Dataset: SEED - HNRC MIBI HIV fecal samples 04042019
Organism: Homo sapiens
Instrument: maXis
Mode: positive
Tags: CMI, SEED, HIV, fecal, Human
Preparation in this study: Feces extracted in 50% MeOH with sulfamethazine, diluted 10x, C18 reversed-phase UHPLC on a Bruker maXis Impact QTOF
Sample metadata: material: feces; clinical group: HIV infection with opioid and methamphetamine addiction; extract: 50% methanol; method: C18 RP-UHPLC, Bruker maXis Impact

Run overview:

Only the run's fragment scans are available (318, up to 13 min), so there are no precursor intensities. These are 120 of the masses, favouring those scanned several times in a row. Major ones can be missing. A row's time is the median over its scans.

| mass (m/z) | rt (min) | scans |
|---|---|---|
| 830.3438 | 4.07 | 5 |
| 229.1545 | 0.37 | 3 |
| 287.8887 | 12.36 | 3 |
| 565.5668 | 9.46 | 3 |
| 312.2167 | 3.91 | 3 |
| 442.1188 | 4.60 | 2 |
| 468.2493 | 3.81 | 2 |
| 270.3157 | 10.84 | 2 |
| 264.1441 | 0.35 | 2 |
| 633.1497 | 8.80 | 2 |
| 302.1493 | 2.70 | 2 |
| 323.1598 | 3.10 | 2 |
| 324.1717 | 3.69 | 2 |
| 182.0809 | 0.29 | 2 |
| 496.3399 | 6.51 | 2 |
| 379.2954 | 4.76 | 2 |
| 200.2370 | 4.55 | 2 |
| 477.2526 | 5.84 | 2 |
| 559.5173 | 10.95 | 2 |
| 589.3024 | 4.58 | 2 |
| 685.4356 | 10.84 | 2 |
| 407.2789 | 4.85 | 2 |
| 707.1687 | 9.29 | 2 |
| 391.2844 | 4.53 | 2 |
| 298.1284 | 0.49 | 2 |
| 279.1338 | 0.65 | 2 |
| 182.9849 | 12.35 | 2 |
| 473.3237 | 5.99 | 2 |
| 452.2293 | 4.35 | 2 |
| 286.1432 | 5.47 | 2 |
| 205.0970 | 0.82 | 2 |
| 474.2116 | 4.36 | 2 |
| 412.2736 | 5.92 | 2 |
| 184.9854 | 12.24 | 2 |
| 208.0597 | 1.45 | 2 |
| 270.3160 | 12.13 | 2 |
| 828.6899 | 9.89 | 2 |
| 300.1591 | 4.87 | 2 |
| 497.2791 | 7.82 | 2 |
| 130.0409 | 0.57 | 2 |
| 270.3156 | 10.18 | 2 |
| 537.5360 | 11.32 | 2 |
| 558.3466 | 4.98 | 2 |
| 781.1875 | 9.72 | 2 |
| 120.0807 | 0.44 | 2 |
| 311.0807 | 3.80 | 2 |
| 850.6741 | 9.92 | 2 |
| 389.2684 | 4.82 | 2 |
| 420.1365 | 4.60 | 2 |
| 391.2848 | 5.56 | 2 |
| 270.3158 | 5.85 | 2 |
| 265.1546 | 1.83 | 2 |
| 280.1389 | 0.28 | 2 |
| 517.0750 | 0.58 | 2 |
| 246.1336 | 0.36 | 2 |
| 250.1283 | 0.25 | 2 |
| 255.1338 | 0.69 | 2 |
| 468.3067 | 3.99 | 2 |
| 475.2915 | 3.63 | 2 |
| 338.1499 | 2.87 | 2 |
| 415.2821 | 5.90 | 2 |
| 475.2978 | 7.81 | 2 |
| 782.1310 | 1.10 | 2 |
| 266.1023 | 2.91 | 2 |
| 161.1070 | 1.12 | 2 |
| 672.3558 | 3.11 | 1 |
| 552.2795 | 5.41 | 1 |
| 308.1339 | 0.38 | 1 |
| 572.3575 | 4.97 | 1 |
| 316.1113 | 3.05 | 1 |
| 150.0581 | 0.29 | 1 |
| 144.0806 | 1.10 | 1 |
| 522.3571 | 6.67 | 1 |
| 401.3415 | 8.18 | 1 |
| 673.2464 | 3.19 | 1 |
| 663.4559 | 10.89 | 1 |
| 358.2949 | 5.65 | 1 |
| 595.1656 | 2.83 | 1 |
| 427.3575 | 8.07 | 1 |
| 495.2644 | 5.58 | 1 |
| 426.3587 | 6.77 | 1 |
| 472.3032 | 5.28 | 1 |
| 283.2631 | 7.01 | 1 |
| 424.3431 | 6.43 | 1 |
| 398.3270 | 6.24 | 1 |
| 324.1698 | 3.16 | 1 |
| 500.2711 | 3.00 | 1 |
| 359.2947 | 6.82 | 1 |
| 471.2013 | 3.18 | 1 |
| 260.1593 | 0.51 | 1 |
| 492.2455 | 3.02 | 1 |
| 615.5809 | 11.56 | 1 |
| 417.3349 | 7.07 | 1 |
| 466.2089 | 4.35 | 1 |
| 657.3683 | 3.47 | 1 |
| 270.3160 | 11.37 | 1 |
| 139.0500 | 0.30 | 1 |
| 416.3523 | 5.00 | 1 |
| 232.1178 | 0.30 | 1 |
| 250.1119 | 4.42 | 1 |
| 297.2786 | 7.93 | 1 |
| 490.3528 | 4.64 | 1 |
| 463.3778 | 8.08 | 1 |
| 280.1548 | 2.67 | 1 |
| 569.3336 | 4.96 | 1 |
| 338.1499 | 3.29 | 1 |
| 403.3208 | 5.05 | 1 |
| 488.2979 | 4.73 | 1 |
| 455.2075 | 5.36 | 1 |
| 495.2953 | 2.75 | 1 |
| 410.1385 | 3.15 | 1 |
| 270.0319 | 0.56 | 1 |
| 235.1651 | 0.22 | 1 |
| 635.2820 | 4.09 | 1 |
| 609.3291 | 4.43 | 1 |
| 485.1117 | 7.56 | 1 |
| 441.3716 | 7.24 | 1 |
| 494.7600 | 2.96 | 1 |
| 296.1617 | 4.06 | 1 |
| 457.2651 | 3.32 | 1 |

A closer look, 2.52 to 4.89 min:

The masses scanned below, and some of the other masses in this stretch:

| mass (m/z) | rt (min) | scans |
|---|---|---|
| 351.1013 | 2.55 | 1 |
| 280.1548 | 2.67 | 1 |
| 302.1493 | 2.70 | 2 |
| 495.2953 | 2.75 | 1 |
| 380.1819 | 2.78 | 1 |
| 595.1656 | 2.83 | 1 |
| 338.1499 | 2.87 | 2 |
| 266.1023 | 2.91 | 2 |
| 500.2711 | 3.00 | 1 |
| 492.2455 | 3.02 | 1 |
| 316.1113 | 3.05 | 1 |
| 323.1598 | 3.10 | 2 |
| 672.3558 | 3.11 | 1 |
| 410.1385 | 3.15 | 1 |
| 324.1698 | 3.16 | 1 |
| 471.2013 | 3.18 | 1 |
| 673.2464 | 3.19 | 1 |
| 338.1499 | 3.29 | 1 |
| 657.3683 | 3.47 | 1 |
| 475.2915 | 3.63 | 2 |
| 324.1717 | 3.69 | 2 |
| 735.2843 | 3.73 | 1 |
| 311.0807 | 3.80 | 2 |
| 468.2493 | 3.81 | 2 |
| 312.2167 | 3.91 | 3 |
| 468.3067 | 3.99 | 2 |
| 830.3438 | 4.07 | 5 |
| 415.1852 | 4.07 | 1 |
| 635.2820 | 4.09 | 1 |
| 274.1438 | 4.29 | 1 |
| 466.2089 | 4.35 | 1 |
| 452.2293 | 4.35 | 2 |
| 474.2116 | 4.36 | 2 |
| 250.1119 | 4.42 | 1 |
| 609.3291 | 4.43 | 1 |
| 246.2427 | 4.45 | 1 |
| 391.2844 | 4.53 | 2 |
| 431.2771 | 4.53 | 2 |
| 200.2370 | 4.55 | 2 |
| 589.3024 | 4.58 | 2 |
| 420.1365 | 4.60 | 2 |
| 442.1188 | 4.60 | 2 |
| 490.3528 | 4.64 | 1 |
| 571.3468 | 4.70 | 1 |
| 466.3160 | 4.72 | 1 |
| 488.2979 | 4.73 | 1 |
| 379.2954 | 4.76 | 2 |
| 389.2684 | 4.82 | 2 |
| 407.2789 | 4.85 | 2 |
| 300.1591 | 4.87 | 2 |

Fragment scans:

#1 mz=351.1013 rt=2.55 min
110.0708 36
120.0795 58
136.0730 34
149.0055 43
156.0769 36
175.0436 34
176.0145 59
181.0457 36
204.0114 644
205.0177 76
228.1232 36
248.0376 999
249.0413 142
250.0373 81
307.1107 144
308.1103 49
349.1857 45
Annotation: Best ion formula, uncertain: C16H19N2O5S+. (p = 0.56).
Annotated peaks:
307.1107: C15H19N2O3S+ (loss of CO2)
248.0376: C12H10NO3S+
204.0114: C10H6NO2S+
149.0055: C8H5OS+

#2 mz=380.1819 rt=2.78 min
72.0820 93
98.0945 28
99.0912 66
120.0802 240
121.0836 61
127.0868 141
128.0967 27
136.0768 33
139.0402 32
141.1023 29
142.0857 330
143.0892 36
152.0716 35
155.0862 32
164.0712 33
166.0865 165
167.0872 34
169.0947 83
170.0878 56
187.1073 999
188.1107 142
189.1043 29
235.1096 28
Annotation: Tentatively Asp-Val-Phe, CC(C)C(NC(=O)C(N)CC(=O)O)C(=O)NC(Cc1ccccc1)C(=O)O or a related isomer (C18H25N3O6, [M+H]+). (p = 0.64). Likely class: Polypeptides.
Annotated peaks:
187.1073: C8H15N2O3+
166.0865: C9H12NO2+
142.0857: C7H12NO2+
127.0868: C6H11N2O+
120.0802: C8H10N+
99.0912: C5H11N2+

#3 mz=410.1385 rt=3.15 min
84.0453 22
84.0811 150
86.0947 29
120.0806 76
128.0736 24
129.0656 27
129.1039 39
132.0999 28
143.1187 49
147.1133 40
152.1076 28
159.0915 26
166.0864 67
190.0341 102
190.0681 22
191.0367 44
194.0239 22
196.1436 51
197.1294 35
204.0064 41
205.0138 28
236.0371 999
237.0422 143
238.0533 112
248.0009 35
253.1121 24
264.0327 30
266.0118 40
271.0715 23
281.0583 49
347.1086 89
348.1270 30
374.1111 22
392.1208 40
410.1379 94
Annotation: Best ion formula, uncertain: C18H24N3O6S+. (p = 0.68).
Annotated peaks:
410.1379: C18H24N3O6S+ precursor
281.0583: C12H13N2O4S+
238.0533: C11H12NO3S+
236.0371: C11H10NO3S+
204.0064: C5H6N3O4S+
196.1436: C10H18N3O+
190.0341: C6H8NO6+
166.0864: C9H12NO2+
147.1133: C6H15N2O2+
143.1187: C7H15N2O+
120.0806: C8H10N+
84.0811: C5H10N+

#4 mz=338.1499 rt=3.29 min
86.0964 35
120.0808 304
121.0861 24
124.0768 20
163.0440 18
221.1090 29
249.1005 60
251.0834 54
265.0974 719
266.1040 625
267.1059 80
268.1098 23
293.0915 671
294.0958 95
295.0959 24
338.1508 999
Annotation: [M+H]+ of C19H19N3O3, probably Zolpidem carboxylic acid, Cc1ccc2nc(-c3ccc(C(=O)O)cc3)c(CC(=O)N(C)C)n2c1. (p = 0.84). Likely class: Azoles.
Annotated peaks:
338.1508: C19H20N3O3+ precursor
293.0915: C17H13N2O3+ (loss of C2H7N)
266.1040: C16H14N2O2+•
265.0974: C16H13N2O2+ (*Cc1c(-c2ccc(C(=O)O)cc2)nc2ccc(C)cn12)
120.0808: C8H10N+
86.0964: C5H12N+
Structure candidates for C19H19N3O3 [M+H]+, most likely first:
Zolpidem carboxylic acid, Cc1ccc2nc(-c3ccc(C(=O)O)cc3)c(CC(=O)N(C)C)n2c1 0.84
Cc1ccc(-c2nc3ccc(C(=O)O)cn3c2CC(=O)N(C)C)cc1 0.09
something else 0.07

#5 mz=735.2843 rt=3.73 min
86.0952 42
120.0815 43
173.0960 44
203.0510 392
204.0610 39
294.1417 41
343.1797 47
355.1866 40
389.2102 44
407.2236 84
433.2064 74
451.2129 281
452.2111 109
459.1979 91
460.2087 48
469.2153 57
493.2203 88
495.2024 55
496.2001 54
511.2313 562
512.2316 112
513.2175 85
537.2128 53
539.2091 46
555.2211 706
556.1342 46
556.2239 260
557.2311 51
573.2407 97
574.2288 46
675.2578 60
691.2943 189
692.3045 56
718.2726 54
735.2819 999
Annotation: Tentatively Nomilinic acid glycoside, CC(=O)OC(CC(=O)O)C1(C)C(C(C)(C)O)CC(=O)C2(C)C1CCC(C)(C(OC1OC(CO)C(O)C(O)C1O)c1ccoc1)C21OC1C(=O)O or a related isomer (C34H48O16, [M+Na]+). (p = 0.51).
Annotated peaks:
735.2819: C34H48NaO16+ precursor
691.2943: C33H48NaO14+ (loss of CO2)
573.2407: C23H41O16+
555.2211: C28H36NaO10+
537.2128: C21H38NaO14+
513.2175: C21H37O14+
495.2024: C19H36NaO13+
493.2203: C27H34NaO7+
459.1979: C23H32NaO8+
433.2064: C20H33O10+
407.2236: C17H36NaO9+
389.2102: C26H29O3+
355.1866: C20H28NaO4+
173.0960: C12H13O+
Structure candidates for C34H48O16 [M+Na]+, most likely first:
Nomilinic acid glycoside, CC(=O)OC(CC(=O)O)C1(C)C(C(C)(C)O)CC(=O)C2(C)C1CCC(C)(C(OC1OC(CO)C(O)C(O)C1O)c1ccoc1)C21OC1C(=O)O 0.15
something else 0.85

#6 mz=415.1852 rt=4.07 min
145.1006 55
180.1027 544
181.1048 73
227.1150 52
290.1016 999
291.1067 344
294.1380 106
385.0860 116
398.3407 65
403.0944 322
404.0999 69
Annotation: Best ion formula, uncertain: C22H27N2O6+. This scan alone may not settle the call.

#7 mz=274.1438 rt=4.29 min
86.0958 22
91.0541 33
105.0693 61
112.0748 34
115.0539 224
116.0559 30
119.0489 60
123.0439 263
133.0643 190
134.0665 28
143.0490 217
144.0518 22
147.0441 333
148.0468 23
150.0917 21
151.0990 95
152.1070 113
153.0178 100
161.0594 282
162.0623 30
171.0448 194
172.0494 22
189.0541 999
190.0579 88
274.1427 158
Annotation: [M+H]+ of C16H19NO3; best candidate, uncertain: O=C(C=CC=Cc1ccc(O)c(O)c1)N1CCCCC1. (p = 0.65).
Annotated peaks:
274.1427: C16H20NO3+ precursor
189.0541: C11H9O3+ (loss of C5H11N)
161.0594: C10H9O2+
152.1070: C9H14NO+
147.0441: C9H7O2+
143.0490: C10H7O+
133.0643: C9H9O+
123.0439: C7H7O2+
119.0489: C8H7O+
115.0539: C9H7+
105.0693: C8H9+
Structure candidates for C16H19NO3 [M+H]+, most likely first:
O=C(C=CC=Cc1ccc(O)c(O)c1)N1CCCCC1 0.65
O=C(C=CC=Cc1cccc(O)c1O)N1CCCCC1 (in silico) 0.03
something else 0.32

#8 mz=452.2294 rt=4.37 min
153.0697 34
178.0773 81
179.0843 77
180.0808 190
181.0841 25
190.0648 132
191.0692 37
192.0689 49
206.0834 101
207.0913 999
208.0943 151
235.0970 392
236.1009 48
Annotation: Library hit: Valeryl-4-hydroxyvalsartan; C24H29N5O4; [M+H]+; CC(O)CCC(=O)N(Cc1ccc(-c2ccccc2-c2nn[nH]n2)cc1)C(C(=O)O)C(C)C.
Annotated peaks:
207.0913: C14H11N2+
206.0834: C14H10N2+•
190.0648: C14H8N+
180.0808: C13H10N+
179.0843: C14H11+
153.0697: C12H9+

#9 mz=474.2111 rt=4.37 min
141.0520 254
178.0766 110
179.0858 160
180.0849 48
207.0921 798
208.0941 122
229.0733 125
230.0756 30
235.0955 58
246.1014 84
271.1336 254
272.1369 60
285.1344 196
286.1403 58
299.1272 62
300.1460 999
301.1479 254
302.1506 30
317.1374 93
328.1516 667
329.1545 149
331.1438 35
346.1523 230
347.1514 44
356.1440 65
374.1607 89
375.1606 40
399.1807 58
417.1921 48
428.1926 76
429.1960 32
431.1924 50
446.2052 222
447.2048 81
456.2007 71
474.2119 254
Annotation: Comes out with scan 8, and the two masses fit one molecule, C24H29N5O4, as [M+H]+ there and [M+Na]+ here. [M+Na]+ of C24H29N5O4, probably Valeryl-4-hydroxyvalsartan, CC(O)CCC(=O)N(Cc1ccc(-c2ccccc2-c2nn[nH]n2)cc1)C(C(=O)O)C(C)C. (p = 0.73). Likely class: Carboxylic acids and derivatives.
Annotated peaks:
474.2119: C24H29N5NaO4+ precursor
456.2007: C24H27N5NaO3+ (loss of H2O)
417.1921: C24H25N4O3+
399.1807: C24H23N4O2+
374.1607: C21H20N5O2+
346.1523: C19H21N3NaO2+
317.1374: C17H18N4NaO+
285.1344: C15H17N4O2+
271.1336: C17H19O3+
229.0733: C14H10N2Na+
207.0921: C14H11N2+
180.0849: C5H11N5NaO+
179.0858: C14H11+
178.0766: C14H10+•
141.0520: C5H10NaO3+
Structure candidates for C24H29N5O4 [M+Na]+, most likely first:
Valeryl-4-hydroxyvalsartan, CC(O)CCC(=O)N(Cc1ccc(-c2ccccc2-c2nn[nH]n2)cc1)C(C(=O)O)C(C)C 0.73
something else 0.27

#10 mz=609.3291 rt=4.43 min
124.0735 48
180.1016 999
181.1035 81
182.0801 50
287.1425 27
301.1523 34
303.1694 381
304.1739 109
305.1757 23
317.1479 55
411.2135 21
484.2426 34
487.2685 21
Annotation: Ion C33H45N4O7+, likely [M+H]+ of C33H44N4O7; structure open. (p = 0.87). Likely class: Tetrapyrroles and derivatives.
Annotated peaks:
317.1479: C17H21N2O4+
303.1694: C17H23N2O3+
182.0801: C9H12NO3+
180.1016: C10H14NO2+

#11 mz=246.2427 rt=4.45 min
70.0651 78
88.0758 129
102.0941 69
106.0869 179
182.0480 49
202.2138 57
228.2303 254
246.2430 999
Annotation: The ion is C14H32NO2+. This scan alone may not settle the call.

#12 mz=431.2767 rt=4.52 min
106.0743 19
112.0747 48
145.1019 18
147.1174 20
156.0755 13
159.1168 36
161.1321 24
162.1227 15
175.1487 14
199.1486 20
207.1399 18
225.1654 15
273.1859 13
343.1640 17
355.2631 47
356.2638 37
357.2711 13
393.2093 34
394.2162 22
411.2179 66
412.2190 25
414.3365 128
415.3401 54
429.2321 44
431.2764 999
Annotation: The ion is C24H40NaO5+. This scan alone may not settle the call.

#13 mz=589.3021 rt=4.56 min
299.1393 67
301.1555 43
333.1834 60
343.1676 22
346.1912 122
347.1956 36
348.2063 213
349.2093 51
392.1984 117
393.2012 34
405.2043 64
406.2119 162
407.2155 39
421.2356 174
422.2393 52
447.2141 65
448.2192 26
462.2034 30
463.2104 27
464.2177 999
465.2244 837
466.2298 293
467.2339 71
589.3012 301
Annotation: Ion C33H41N4O6+, likely [M+H]+ of C33H40N4O6; structure open. (p = 0.87). Likely class: Tetrapyrroles and derivatives.
Annotated peaks:
589.3012: C33H41N4O6+ precursor
464.2177: C26H30N3O5+
406.2119: C24H28N3O3+
348.2063: C22H26N3O+
346.1912: C22H24N3O+
333.1834: C23H25O2+
301.1555: C17H21N2O3+
299.1393: C17H19N2O3+
Structure candidates for C33H40N4O6 [M+H]+, most likely first:
CC=C1C(=CC2=NC(=Cc3[nH]c(CC4NC(=O)C(CC)=C4C)c(C)c3CCC(=O)O)C(CCC(=O)O)=C2C)NC(=O)C1C (in silico) 0.13
something else 0.87

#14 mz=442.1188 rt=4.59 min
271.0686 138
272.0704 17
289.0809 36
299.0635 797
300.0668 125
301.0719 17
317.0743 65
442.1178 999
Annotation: [M+Na]+ of C20H19F2N3O5, probably Dolutegravir, CC1CCOC2Cn3cc(C(=O)NCc4ccc(F)cc4F)c(=O)c(O)c3C(=O)N12. (p = 0.87). Likely class: Pyridines and derivatives.
Structure candidates for C20H19F2N3O5 [M+Na]+, most likely first:
Dolutegravir, CC1CCOC2Cn3cc(C(=O)NCc4ccc(F)cc4F)c(=O)c(O)c3C(=O)N12 0.87
something else 0.13

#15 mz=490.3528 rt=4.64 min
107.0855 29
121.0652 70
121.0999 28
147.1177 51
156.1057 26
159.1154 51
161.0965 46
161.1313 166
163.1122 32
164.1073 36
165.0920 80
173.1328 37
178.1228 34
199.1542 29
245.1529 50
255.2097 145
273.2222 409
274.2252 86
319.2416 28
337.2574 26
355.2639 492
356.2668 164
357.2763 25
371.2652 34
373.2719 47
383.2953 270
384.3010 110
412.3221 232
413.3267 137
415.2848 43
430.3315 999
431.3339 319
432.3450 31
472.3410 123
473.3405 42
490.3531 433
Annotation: Ion C29H48NO5+, likely [M+H]+ of C29H47NO5; structure open. (p = 0.76). Likely class: Steroids and steroid derivatives.
Annotated peaks:
490.3531: C29H48NO5+ precursor
472.3410: C29H46NO4+ (loss of H2O)
430.3315: C27H44NO3+ (loss of C2H4O2)
415.2848: C26H39O4+ (loss of C3H9NO)
413.3267: C24H45O5+ (loss of C5H3N)
412.3221: C27H42NO2+ (loss of C2H6O3)
383.2953: C26H39O2+
373.2719: C24H37O3+
355.2639: C24H35O2+
273.2222: C19H29O+
255.2097: C19H27+
245.1529: C16H21O2+
161.1313: C12H17+
161.0965: C11H13O+
121.0652: C8H9O+

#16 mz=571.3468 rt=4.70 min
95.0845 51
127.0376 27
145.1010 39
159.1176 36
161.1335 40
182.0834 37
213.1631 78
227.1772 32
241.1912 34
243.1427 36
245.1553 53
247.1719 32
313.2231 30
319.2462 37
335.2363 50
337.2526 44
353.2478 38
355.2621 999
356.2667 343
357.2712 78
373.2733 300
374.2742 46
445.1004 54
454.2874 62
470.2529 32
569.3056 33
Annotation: The ion is C30H51O10+. Some main peaks are unassigned, so the spectrum may be mixed.

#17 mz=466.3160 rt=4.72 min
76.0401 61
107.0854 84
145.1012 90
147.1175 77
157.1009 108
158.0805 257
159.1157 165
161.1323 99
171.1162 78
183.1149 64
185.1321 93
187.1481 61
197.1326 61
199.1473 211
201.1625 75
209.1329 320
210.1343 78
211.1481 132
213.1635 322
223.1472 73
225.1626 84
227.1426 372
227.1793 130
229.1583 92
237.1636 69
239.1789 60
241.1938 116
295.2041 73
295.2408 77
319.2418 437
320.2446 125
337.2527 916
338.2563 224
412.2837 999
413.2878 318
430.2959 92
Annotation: C26H43NO6, seen as [M+H]+. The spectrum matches glycocholic acid, CC(CCC(=O)NCC(=O)O)C1CCC2C3C(O)CC4CC(O)CCC4(C)C3CC(O)C12C (MSI level 2). Compound class: Steroids and steroid derivatives.
Annotated peaks:
412.2837: C26H38NO3+ (loss of 3 H2O)
337.2527: C24H33O+
319.2418: C24H31+
241.1938: C18H25+
239.1789: C18H23+
237.1636: C18H21+
229.1583: C16H21O+
227.1793: C17H23+
227.1426: C16H19O+
225.1626: C17H21+
223.1472: C17H19+
213.1635: C16H21+
211.1481: C16H19+
209.1329: C16H17+
201.1625: C15H21+
199.1473: C15H19+
197.1326: C15H17+
187.1481: C14H19+
185.1321: C14H17+
171.1162: C13H15+
161.1323: C12H17+
159.1157: C12H15+
158.0805: C7H12NO3+ (*C(C)CCC(=O)NCC(=O)O)
157.1009: C12H13+
147.1175: C11H15+
145.1012: C11H13+
107.0854: C8H11+

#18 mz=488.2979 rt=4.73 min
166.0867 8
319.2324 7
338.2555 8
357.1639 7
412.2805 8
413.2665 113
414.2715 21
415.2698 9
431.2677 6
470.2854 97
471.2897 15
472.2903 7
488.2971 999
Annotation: Elutes with scan 17, and the two masses fit one molecule, C26H43NO6, as [M+H]+ there and [M+Na]+ here. [M+Na]+ of C26H43NO6; best candidate, uncertain: glycocholic acid, CC(CCC(=O)NCC(=O)O)C1CCC2C3C(O)CC4CC(O)CCC4(C)C3CC(O)C12C. (p = 0.56). Likely class: Steroids and steroid derivatives.
Annotated peaks:
488.2971: C26H43NNaO6+ precursor
470.2854: C26H41NNaO5+ (loss of H2O)
413.2665: C24H38NaO4+ (loss of C2H5NO2)
412.2805: C24H39NNaO3+ (loss of C2H4O3)
166.0867: C9H12NO2+
Structure candidates for C26H43NO6 [M+Na]+, most likely first:
glycocholic acid, CC(CCC(=O)NCC(=O)O)C1CCC2C3C(O)CC4CC(O)CCC4(C)C3CC(O)C12C 0.56
CC(CCC(=O)NCC(=O)O)C1CCC2C3CC(O)C4CC(O)CCC4(C)C3CC(O)C12C 0.04
something else 0.40

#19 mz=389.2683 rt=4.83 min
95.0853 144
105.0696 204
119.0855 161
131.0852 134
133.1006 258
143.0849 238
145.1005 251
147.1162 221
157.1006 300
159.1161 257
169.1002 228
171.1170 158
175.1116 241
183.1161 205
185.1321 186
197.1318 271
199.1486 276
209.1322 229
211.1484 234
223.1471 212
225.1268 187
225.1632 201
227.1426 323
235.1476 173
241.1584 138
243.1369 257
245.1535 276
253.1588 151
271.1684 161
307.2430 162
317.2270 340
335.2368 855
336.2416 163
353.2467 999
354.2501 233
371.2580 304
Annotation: [M+H-H2O]+ of C24H38O5, probably 7-Ketodeoxycholic acid, CC(CCC(=O)O)C1CCC2C3C(=O)CC4CC(O)CCC4(C)C3CC(O)C12C. (p = 0.74). Likely class: Steroids and steroid derivatives.
Annotated peaks:
371.2580: C24H35O3+ (loss of H2O)
353.2467: C24H33O2+ (loss of 2 H2O)
335.2368: C24H31O+ (loss of 3 H2O)
317.2270: C24H29+
307.2430: C23H31+
271.1684: C18H23O2+
245.1535: C16H21O2+
243.1369: C16H19O2+
241.1584: C17H21O+
227.1426: C16H19O+
225.1632: C17H21+
211.1484: C16H19+
209.1322: C16H17+
199.1486: C15H19+
197.1318: C15H17+
185.1321: C14H17+
183.1161: C14H15+
175.1116: C12H15O+
171.1170: C13H15+
169.1002: C13H13+
159.1161: C12H15+
157.1006: C12H13+
147.1162: C11H15+
145.1005: C11H13+
143.0849: C11H11+
133.1006: C10H13+
131.0852: C10H11+
119.0855: C9H11+
105.0696: C8H9+
95.0853: C7H11+
Structure candidates, most likely first:
7-Ketodeoxycholic acid, CC(CCC(=O)O)C1CCC2C3C(=O)CC4CC(O)CCC4(C)C3CC(O)C12C as [M+H-H2O]+ 0.74
9(11),(5beta)-Cholenic acid-3alpha-ol-12-one, CC(CCC(=O)O)C1CCC2C3CCC4CC(O)CCC4(C)C3=CC(=O)C12C as [M+H]+ 0.04
something else 0.22

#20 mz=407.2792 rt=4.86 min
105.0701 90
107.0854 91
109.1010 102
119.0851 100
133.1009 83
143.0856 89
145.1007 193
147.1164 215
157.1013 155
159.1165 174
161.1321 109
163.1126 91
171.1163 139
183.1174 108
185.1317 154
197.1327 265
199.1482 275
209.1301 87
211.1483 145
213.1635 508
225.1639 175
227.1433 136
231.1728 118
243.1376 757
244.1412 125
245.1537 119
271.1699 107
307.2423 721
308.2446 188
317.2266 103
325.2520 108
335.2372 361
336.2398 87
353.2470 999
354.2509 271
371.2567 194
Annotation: Comes out with scan 19, and together they fit one molecule, C24H38O5, as [M+H-H2O]+ there and [M+H]+ here. From this scan alone: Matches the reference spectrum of 3-alpha-7-beta-12-keto. Formula C24H38O5, ion [M+H]+, structure CC(CCC(=O)O)C1CCC2C3C(O)CC4CC(O)CCC4(C)C3CC(=O)C12C. Compound class: Lipids and lipid-like molecules > Steroids and steroid derivatives.
Annotated peaks:
371.2567: C24H35O3+ (loss of 2 H2O)
353.2470: C24H33O2+ (loss of 3 H2O)
335.2372: C24H31O+
325.2520: C23H33O+
317.2266: C24H29+
307.2423: C23H31+
245.1537: C16H21O2+
213.1635: C16H21+
211.1483: C16H19+
199.1482: C15H19+
197.1327: C15H17+
185.1317: C14H17+
183.1174: C14H15+
171.1163: C13H15+
161.1321: C12H17+
159.1165: C12H15+
157.1013: C12H13+
147.1164: C11H15+
145.1007: C11H13+
143.0856: C11H11+
133.1009: C10H13+
119.0851: C9H11+
107.0854: C8H11+
105.0701: C8H9+

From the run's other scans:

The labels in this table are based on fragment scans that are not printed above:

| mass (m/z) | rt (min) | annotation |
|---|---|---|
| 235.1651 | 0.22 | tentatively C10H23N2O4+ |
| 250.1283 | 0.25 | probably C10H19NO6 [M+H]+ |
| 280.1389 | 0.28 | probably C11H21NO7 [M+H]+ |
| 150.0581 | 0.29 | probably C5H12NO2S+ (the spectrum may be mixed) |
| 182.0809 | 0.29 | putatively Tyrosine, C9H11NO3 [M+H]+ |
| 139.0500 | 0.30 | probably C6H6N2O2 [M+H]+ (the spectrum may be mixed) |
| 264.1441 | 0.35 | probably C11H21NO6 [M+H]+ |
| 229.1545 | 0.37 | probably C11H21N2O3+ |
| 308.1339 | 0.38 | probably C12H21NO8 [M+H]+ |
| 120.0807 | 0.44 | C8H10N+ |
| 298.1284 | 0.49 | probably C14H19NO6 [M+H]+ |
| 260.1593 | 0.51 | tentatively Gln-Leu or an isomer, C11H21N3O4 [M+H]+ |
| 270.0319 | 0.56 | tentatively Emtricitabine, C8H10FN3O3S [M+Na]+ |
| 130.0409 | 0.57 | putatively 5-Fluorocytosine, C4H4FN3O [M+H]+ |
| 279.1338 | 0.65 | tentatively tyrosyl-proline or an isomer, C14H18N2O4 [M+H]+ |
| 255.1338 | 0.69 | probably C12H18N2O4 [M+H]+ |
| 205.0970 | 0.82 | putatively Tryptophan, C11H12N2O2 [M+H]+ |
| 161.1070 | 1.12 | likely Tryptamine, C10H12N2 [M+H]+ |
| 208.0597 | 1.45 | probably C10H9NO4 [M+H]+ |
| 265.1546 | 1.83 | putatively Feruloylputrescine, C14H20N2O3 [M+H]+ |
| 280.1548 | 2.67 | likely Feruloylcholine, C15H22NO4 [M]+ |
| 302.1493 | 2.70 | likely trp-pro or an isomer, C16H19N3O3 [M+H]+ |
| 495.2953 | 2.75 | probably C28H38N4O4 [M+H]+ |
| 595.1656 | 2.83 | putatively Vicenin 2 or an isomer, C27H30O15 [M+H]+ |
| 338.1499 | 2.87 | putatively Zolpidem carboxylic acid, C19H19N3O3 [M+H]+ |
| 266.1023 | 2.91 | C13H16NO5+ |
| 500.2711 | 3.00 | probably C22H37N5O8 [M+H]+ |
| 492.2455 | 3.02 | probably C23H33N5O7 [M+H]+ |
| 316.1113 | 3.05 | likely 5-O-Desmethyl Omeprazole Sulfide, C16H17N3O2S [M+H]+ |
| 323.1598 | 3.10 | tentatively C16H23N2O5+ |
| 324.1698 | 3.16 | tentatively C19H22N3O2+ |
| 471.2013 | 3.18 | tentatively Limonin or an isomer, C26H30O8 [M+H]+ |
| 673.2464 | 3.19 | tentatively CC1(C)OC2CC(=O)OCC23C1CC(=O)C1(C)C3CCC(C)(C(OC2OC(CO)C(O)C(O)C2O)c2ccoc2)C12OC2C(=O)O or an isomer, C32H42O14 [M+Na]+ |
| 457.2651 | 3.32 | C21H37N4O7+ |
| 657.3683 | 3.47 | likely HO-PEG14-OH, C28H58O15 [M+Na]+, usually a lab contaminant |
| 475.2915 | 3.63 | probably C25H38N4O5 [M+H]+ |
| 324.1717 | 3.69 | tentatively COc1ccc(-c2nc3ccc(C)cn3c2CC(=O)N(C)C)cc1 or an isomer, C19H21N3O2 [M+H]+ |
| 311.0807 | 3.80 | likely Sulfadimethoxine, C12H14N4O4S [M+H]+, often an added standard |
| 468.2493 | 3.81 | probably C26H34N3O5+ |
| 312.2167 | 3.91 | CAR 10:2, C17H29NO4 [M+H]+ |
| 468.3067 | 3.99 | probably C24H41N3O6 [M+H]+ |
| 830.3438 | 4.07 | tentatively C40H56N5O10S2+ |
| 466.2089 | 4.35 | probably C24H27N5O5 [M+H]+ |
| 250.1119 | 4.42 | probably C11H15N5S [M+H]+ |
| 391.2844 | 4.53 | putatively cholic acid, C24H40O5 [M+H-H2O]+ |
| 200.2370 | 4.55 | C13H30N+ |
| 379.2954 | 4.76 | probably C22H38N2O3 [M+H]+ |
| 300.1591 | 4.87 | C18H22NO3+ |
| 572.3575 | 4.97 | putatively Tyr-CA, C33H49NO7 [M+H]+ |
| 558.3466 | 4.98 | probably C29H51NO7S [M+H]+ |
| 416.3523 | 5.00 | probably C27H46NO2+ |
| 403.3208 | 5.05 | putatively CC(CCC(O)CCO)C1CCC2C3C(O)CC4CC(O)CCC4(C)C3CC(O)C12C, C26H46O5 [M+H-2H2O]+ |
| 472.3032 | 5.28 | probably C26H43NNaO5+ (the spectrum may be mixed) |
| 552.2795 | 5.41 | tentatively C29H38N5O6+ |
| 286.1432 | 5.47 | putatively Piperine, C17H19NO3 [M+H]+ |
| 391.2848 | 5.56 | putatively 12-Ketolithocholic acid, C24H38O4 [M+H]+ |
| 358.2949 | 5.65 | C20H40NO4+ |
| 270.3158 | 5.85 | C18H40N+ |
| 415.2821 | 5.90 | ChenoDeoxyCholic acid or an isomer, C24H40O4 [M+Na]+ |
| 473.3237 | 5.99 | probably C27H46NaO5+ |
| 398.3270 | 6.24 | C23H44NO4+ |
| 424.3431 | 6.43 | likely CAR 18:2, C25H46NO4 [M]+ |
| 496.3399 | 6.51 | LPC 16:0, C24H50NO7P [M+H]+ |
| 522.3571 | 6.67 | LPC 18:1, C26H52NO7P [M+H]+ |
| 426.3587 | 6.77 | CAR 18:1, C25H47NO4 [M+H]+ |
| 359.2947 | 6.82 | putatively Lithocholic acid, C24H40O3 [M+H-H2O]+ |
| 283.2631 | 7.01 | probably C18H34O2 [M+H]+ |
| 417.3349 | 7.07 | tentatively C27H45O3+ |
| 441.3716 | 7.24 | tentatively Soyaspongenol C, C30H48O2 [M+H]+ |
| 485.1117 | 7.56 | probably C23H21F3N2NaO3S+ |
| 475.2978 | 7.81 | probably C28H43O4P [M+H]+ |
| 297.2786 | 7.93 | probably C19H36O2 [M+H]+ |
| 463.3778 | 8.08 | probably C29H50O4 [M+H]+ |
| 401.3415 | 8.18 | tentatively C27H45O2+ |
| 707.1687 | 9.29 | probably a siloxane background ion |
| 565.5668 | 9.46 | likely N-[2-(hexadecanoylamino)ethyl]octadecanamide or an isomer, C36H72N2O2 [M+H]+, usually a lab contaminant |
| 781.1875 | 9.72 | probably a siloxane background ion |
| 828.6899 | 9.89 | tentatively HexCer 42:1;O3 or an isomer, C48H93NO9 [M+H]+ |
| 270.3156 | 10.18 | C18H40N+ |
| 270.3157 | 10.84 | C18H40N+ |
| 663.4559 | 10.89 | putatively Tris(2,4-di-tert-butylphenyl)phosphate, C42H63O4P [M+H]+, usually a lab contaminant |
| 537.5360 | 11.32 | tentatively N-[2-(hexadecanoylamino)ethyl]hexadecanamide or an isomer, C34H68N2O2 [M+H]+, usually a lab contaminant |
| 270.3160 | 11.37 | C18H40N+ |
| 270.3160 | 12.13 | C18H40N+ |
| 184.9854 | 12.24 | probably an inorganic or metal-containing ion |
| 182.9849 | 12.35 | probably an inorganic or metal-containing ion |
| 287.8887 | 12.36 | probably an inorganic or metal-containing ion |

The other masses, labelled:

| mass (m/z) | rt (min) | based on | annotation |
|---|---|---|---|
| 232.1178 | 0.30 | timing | probably [M+H-H2O]+ of the molecule that gives 250.1283 (C10H19NO6) |
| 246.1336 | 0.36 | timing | probably [M+H-H2O]+ of the molecule that gives 264.1441 (C11H21NO6) |
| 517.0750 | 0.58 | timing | probably [2M+Na]+ of the molecule that gives 270.0319 (tentatively Emtricitabine) |
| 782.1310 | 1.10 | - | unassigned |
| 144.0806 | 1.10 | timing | probably [M+H-NH3]+ of the molecule that gives 161.1070 (likely Tryptamine) |
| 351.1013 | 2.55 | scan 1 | tentatively C16H19N2O5S+ |
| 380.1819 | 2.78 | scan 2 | tentatively Asp-Val-Phe or an isomer, C18H25N3O6 [M+H]+ |
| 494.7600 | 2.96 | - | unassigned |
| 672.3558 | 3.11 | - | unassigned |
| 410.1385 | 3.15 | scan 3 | tentatively C18H24N3O6S+ |
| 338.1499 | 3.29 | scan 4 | likely Zolpidem carboxylic acid, C19H19N3O3 [M+H]+ |
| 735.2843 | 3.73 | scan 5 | tentatively Nomilinic acid glycoside or an isomer, C34H48O16 [M+Na]+ |
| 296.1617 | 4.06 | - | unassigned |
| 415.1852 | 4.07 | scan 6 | tentatively C22H27N2O6+ |
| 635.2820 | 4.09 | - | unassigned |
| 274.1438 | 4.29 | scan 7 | tentatively O=C(C=CC=Cc1ccc(O)c(O)c1)N1CCCCC1, C16H19NO3 [M+H]+ |
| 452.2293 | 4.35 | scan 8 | putatively Valeryl-4-hydroxyvalsartan, C24H29N5O4 [M+H]+ |
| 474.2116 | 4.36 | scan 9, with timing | probably [M+Na]+ of the molecule that gives 452.2293 (putatively Valeryl-4-hydroxyvalsartan) |
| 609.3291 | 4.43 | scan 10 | probably C33H44N4O7 [M+H]+ |
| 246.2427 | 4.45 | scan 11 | probably C14H32NO2+ |
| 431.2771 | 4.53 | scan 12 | probably C24H40NaO5+ |
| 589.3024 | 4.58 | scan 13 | probably C33H40N4O6 [M+H]+ |
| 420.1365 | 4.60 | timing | probably [M+H]+ of the molecule that gives 442.1188 (likely Dolutegravir) |
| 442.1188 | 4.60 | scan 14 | likely Dolutegravir, C20H19F2N3O5 [M+Na]+ |
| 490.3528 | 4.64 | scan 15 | probably C29H47NO5 [M+H]+ |
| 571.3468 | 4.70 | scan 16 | probably C30H51O10+ (the spectrum may be mixed) |
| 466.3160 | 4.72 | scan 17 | putatively glycocholic acid, C26H43NO6 [M+H]+ |
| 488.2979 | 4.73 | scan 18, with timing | probably [M+Na]+ of the molecule that gives 466.3160 (putatively glycocholic acid) |
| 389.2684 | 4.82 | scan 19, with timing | likely 7-Ketodeoxycholic acid, C24H38O5 [M+H-H2O]+, though it may just be [M+H-H2O]+ of the molecule that gives 407.2789 (putatively 3-alpha-7-beta-12-keto) |
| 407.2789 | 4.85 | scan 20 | putatively 3-alpha-7-beta-12-keto, C24H38O5 [M+H]+ |
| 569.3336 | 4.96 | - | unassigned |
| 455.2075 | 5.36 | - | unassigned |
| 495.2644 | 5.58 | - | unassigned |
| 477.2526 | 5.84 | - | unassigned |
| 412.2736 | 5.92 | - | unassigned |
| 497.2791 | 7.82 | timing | probably [M+Na]+ of the molecule that gives 475.2978 (C28H43O4P) |
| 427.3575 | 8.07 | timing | probably [M+H-2H2O]+ of the molecule that gives 463.3778 (C29H50O4) |
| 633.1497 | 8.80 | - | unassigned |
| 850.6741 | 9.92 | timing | probably [M+Na]+ of the molecule that gives 828.6899 (tentatively HexCer 42:1;O3 or an isomer) |
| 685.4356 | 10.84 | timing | probably [M+Na]+ of the molecule that gives 663.4559 (putatively Tris(2,4-di-tert-butylphenyl)phosphate), usually a lab contaminant |
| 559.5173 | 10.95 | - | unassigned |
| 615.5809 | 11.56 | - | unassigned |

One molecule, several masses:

- At 0.25 min, 2 masses probably come from one molecule, C10H19NO6: 250.1283 [M+H]+ and 232.1178 [M+H-H2O]+.
- At 0.35 min, 2 masses probably come from one molecule, C11H21NO6: 264.1441 [M+H]+ and 246.1336 [M+H-H2O]+.
- At 0.56 min, 2 masses probably come from one molecule, tentatively Emtricitabine (C8H10FN3O3S): 270.0319 [M+Na]+ and 517.0750 [2M+Na]+.
- At 1.12 min, 2 masses probably come from one molecule, likely Tryptamine (C10H12N2): 161.1070 [M+H]+ and 144.0806 [M+H-NH3]+.
- At 4.35 min, 2 masses probably come from one molecule, putatively Valeryl-4-hydroxyvalsartan (C24H29N5O4): 452.2293 [M+H]+ and 474.2116 [M+Na]+.
- At 4.60 min, 2 masses probably come from one molecule, likely Dolutegravir (C20H19F2N3O5): 442.1188 [M+Na]+ and 420.1365 [M+H]+.
- At 4.72 min, 2 masses probably come from one molecule, putatively glycocholic acid (C26H43NO6): 466.3160 [M+H]+ and 488.2979 [M+Na]+.
- At 7.81 min, 2 masses probably come from one molecule, C28H43O4P: 475.2978 [M+H]+ and 497.2791 [M+Na]+.
- At 8.08 min, 2 masses probably come from one molecule, C29H50O4: 463.3778 [M+H]+ and 427.3575 [M+H-2H2O]+.
- At 9.89 min, 2 masses probably come from one molecule, tentatively HexCer 42:1;O3 or an isomer (C48H93NO9): 828.6899 [M+H]+ and 850.6741 [M+Na]+.
- At 10.89 min, 2 masses probably come from one molecule, putatively Tris(2,4-di-tert-butylphenyl)phosphate (C42H63O4P), usually a lab contaminant: 663.4559 [M+H]+ and 685.4356 [M+Na]+.